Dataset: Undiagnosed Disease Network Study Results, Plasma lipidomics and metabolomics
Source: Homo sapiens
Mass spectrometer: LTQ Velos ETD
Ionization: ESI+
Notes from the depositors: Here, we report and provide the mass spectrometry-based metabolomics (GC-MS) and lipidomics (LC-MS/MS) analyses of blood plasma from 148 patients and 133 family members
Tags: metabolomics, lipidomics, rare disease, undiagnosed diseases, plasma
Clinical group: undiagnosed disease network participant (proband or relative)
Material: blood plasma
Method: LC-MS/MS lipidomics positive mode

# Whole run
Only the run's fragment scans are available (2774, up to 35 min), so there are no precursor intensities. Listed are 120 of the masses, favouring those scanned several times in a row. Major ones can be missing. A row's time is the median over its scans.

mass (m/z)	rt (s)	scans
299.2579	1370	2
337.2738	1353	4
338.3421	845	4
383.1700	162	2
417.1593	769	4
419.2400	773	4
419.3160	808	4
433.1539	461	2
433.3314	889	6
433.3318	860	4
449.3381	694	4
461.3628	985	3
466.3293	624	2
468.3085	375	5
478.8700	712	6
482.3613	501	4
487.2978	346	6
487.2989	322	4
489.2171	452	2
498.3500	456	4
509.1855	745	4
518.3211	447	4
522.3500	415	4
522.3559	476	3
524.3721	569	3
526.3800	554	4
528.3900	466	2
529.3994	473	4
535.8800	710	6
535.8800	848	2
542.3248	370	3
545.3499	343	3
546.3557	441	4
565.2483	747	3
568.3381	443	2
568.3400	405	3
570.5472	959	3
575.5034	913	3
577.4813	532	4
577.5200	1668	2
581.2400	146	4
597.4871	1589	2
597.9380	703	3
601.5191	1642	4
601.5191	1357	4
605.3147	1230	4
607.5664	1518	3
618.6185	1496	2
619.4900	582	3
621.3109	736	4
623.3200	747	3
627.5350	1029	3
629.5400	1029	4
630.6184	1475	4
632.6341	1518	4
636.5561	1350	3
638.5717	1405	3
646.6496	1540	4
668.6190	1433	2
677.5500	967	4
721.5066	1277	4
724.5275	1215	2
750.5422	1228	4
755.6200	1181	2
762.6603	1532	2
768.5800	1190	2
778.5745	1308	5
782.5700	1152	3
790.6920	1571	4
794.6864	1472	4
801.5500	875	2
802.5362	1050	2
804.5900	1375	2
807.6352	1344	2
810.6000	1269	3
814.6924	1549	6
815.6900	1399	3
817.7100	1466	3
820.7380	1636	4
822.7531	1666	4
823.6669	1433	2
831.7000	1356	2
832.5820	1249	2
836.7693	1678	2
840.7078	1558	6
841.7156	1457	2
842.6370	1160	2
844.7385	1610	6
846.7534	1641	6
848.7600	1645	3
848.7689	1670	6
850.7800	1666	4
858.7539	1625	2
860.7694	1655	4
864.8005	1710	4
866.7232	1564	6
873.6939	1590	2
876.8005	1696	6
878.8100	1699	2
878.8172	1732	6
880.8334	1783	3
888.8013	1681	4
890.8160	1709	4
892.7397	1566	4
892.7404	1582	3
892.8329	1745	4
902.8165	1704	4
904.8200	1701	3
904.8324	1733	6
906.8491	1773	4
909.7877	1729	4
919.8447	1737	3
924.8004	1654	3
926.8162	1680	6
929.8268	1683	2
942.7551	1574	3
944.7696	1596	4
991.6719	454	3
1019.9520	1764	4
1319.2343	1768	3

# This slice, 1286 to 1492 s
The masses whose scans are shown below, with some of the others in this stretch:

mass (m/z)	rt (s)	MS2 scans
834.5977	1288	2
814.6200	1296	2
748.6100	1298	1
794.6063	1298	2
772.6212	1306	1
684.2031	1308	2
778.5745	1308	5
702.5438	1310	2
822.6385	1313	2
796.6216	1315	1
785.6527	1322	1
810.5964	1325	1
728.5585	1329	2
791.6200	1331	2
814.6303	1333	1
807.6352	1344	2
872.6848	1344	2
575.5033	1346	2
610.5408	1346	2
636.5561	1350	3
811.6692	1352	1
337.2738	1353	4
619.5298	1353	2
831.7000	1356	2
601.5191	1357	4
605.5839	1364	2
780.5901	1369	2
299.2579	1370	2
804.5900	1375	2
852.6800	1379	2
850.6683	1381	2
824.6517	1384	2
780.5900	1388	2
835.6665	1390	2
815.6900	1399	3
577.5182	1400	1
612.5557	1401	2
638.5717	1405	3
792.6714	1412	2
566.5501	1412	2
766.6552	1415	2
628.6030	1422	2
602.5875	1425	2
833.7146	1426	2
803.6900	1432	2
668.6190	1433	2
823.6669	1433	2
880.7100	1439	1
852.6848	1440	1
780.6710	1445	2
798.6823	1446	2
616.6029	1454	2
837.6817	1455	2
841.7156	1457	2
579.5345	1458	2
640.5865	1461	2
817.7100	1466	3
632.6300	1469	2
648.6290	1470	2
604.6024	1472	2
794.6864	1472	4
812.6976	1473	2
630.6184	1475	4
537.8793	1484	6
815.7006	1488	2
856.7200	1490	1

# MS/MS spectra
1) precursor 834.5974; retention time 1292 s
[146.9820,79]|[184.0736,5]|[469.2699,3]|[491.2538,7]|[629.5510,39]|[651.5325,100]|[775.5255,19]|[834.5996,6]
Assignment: Ion formula probably C46H86NNaO8P+. Confidence 0.59.
Peak assignments:
  m/z 146.9820 C2H5NaO4P+
  m/z 491.2538 C25H41NaO6P+
  m/z 775.5255 C43H77NaO8P+ loss of C3H9N
  m/z 834.5996 C46H86NNaO8P+ (precursor)

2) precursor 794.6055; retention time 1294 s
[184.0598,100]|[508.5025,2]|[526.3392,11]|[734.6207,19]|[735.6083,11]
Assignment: Ion formula probably C46H85NO7P+. Confidence 0.82. Likely class: Glycerophospholipids.
Peak assignments:
  m/z 184.0598 C8H10NO4+
  m/z 735.6083 C45H84O5P+ loss of CHNO2

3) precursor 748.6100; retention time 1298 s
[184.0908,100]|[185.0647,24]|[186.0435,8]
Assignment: Ion formula probably C42H85NO7P+. What was isolated is the M+2 isotope of that ion.

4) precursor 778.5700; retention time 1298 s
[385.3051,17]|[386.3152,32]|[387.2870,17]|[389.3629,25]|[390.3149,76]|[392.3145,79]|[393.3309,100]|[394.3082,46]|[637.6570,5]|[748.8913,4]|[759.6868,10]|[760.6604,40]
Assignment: Ion formula probably C45H81NO7P+. This scan alone may not settle the call. Confidence 0.74.
Peak assignments:
  m/z 389.3629 C23H49O4+
  m/z 392.3145 C24H42NO3+
  m/z 394.3082 C20H45NO4P+

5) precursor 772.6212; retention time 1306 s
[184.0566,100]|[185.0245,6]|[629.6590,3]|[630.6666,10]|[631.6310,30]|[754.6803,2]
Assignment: Ion formula probably C44H87NO7P+. This scan alone may not settle the call.

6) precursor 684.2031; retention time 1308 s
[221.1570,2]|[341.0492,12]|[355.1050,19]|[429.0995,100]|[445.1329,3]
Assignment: Likely siloxane background ion. This scan alone may not settle the call. Confidence 0.93.

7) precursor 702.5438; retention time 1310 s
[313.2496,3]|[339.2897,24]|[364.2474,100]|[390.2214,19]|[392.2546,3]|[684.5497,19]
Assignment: Ion C39H77NO7P+, likely [M+H]+ of C39H76NO7P; structure open. Confidence 0.86. Likely class: Glycerophospholipids. This scan alone may not settle the call.
Peak assignments:
  m/z 339.2897 C21H39O3+
  m/z 364.2474 C21H34NO4+

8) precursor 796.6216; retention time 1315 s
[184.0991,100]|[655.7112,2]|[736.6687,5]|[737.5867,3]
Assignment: Ion formula probably C46H87NO7P+. Some main peaks are unassigned, so the spectrum may be mixed.

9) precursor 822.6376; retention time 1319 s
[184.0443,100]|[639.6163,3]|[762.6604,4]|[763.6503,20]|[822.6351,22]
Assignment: Ion formula probably C48H89NO7P+. This scan alone may not settle the call.

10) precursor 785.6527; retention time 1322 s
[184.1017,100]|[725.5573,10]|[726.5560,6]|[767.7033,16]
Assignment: Probably SM 40:2;O2, C45H89N2O6P, as [M+H]+. This scan alone may not settle the call. Confidence 0.73.

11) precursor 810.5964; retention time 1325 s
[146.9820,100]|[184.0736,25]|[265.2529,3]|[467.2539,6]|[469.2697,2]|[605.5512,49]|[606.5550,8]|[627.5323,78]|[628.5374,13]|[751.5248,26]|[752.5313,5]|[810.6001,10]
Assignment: Ion formula probably C44H86NNaO8P+. This scan alone may not settle the call. Confidence 0.86.
Peak assignments:
  m/z 146.9820 C2H5NaO4P+
  m/z 467.2539 C23H41NaO6P+
  m/z 751.5248 C41H77NaO8P+ loss of C3H9N
  m/z 810.6001 C44H86NNaO8P+ (precursor)

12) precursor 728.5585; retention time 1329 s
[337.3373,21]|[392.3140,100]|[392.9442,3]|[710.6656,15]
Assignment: Ion formula probably C41H79NO7P+. This scan alone may not settle the call.

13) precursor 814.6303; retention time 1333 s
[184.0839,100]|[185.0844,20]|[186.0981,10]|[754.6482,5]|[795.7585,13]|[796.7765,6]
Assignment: Composition C46H89NO8P+; not identified further. This scan alone may not settle the call. Some main peaks are unassigned, so the spectrum may be mixed.

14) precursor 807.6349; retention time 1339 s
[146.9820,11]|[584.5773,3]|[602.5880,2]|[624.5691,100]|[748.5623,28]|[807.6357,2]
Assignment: Tentatively the lipid SM 40:2;O2 (C45H89N2O6P, [M+Na]+). Confidence 0.51.
Peak assignments:
  m/z 146.9820 C2H5NaO4P+
  m/z 748.5623 C42H80NNaO6P+ loss of C3H9N
  m/z 807.6357 C45H89N2NaO6P+ (precursor)

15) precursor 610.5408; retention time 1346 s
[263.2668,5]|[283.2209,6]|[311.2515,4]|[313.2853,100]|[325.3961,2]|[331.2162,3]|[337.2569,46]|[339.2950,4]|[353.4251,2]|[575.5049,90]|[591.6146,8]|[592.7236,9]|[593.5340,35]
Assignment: Ion formula probably C37H72NO5+.

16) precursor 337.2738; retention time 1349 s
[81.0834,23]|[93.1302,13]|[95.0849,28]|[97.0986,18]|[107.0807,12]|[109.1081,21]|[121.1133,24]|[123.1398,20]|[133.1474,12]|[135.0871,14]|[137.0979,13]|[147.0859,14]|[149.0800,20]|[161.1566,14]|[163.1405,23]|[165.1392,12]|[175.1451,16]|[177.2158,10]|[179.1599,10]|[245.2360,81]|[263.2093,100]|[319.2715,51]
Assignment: By mass alone: 107.0807 C3H11N2O2+, 95.0849 C7H11+.

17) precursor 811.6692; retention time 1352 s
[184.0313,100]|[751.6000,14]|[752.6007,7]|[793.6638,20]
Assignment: Probably SM 42:3;O2, C47H91N2O6P, as [M+H]+. This scan alone may not settle the call. Confidence 0.85.
Peak assignments:
  m/z 751.6000 C45H84O6P+ loss of C2H8N2

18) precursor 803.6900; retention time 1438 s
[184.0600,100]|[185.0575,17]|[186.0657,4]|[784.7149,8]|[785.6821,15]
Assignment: Ion formula probably C46H94N2O6P+. What was isolated is the M+2 isotope of that ion.

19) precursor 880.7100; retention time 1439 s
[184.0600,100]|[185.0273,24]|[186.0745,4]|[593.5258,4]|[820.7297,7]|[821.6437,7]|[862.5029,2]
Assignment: Ion formula probably C52H99NO7P+. This scan alone may not settle the call. Confidence 0.55.
Peak assignments:
  m/z 184.0600 C8H10NO4+
  m/z 821.6437 C49H90O7P+ loss of C3H9N

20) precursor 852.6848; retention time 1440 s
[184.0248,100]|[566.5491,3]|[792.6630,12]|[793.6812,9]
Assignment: Ion formula probably C50H95NO7P+. This scan alone may not settle the call.

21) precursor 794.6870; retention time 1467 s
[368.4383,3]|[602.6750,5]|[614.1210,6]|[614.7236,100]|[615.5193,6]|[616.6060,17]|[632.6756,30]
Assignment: Composition C48H92NO7+; not identified further. This scan alone may not settle the call. Some main peaks are unassigned, so the spectrum may be mixed.

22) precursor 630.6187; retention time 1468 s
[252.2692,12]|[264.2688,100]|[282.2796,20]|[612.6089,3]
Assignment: Tentatively the lipid Cer 42:2;O2 (C42H81NO3, [M+H-H2O]+). Confidence 0.67.
Peak assignments:
  m/z 252.2692 C17H34N+
  m/z 264.2688 C18H34N+
  m/z 282.2796 C18H36NO+

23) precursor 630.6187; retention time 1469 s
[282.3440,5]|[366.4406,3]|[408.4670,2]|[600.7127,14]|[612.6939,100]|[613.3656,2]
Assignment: Ion formula probably C42H80NO2+. Some main peaks are unassigned, so the spectrum may be mixed.

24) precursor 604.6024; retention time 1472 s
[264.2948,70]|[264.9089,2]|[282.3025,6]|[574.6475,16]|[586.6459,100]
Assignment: Ion formula probably C40H78NO2+. This scan alone may not settle the call. Some main peaks are unassigned, so the spectrum may be mixed.

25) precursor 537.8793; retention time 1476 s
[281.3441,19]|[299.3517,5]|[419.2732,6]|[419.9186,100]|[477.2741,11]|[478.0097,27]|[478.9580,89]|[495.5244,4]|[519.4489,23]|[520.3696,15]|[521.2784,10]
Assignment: Likely inorganic or metal-containing ion. Confidence 0.80.

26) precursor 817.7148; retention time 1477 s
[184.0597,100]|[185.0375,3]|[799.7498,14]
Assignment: Ion formula probably C47H98N2O6P+. This scan alone may not settle the call.

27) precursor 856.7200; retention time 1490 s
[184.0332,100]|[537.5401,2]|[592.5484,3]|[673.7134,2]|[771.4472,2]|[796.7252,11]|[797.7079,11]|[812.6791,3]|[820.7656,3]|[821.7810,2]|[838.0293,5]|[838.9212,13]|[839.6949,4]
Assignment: Ion formula probably C50H99NO7P+. This scan alone may not settle the call.

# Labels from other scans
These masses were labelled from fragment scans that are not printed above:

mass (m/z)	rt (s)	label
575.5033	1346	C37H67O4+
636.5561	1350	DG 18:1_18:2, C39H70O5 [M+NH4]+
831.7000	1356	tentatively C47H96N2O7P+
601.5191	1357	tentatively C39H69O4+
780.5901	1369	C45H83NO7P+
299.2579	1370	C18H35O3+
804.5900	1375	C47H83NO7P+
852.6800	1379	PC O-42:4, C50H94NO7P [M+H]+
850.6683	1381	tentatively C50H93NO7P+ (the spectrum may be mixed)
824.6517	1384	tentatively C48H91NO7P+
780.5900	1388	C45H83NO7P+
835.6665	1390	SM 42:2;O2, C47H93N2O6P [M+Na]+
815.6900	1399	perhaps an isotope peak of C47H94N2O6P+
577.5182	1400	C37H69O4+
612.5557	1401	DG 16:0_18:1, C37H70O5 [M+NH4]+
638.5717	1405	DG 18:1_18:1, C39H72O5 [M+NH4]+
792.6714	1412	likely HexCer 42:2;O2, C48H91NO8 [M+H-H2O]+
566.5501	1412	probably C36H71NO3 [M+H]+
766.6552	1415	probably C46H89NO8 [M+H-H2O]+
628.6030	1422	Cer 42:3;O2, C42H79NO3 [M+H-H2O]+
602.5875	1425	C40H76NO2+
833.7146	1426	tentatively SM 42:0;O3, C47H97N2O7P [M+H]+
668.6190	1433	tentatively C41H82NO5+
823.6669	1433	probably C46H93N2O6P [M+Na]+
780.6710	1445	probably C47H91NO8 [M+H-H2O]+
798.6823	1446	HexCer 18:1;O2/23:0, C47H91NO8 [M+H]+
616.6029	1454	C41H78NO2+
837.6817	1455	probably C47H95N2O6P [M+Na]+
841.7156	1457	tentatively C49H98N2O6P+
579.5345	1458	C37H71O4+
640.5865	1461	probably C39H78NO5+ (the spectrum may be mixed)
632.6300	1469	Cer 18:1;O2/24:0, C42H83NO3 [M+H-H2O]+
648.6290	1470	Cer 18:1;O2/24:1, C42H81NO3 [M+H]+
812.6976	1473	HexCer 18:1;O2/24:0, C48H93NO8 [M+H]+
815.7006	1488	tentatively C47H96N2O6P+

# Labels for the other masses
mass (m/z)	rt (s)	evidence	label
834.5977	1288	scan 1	tentatively C46H86NNaO8P+
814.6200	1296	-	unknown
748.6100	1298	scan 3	perhaps an isotope peak of C42H85NO7P+
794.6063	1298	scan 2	tentatively C46H85NO7P+
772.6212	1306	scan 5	tentatively C44H87NO7P+
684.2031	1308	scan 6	probably a siloxane background ion
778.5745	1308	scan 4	tentatively C45H81NO7P+
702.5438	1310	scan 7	probably C39H76NO7P [M+H]+
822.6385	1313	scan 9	tentatively C48H89NO7P+
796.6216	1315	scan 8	tentatively C46H87NO7P+ (the spectrum may be mixed)
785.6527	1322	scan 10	likely SM 40:2;O2, C45H89N2O6P [M+H]+
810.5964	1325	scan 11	tentatively C44H86NNaO8P+
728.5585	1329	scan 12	tentatively C41H79NO7P+
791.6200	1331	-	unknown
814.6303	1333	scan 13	probably C46H89NO8P+ (the spectrum may be mixed)
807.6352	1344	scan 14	tentatively SM 40:2;O2, C45H89N2O6P [M+Na]+
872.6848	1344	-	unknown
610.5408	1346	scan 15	tentatively C37H72NO5+
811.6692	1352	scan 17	likely SM 42:3;O2, C47H91N2O6P [M+H]+
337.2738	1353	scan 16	unknown
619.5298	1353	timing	probably [M+H]+ of the molecule that gives 636.5561 (DG 18:1_18:2)
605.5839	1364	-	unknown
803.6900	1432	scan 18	perhaps an isotope peak of C46H94N2O6P+
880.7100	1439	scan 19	tentatively C52H99NO7P+
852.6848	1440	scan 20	tentatively C50H95NO7P+
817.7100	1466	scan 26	tentatively C47H98N2O6P+
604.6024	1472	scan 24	tentatively C40H78NO2+ (the spectrum may be mixed)
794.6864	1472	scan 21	probably C48H92NO7+ (the spectrum may be mixed)
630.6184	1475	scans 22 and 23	tentatively Cer 42:2;O2, C42H81NO3 [M+H-H2O]+
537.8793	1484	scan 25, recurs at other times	probably an inorganic or metal-containing ion (perhaps background, or a peak's tail)
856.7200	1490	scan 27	tentatively C50H99NO7P+

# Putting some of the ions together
- At 1350 s, 2 masses probably come from one molecule, DG 18:1_18:2 (C39H70O5): 636.5561 [M+NH4]+ and 619.5298 [M+H]+.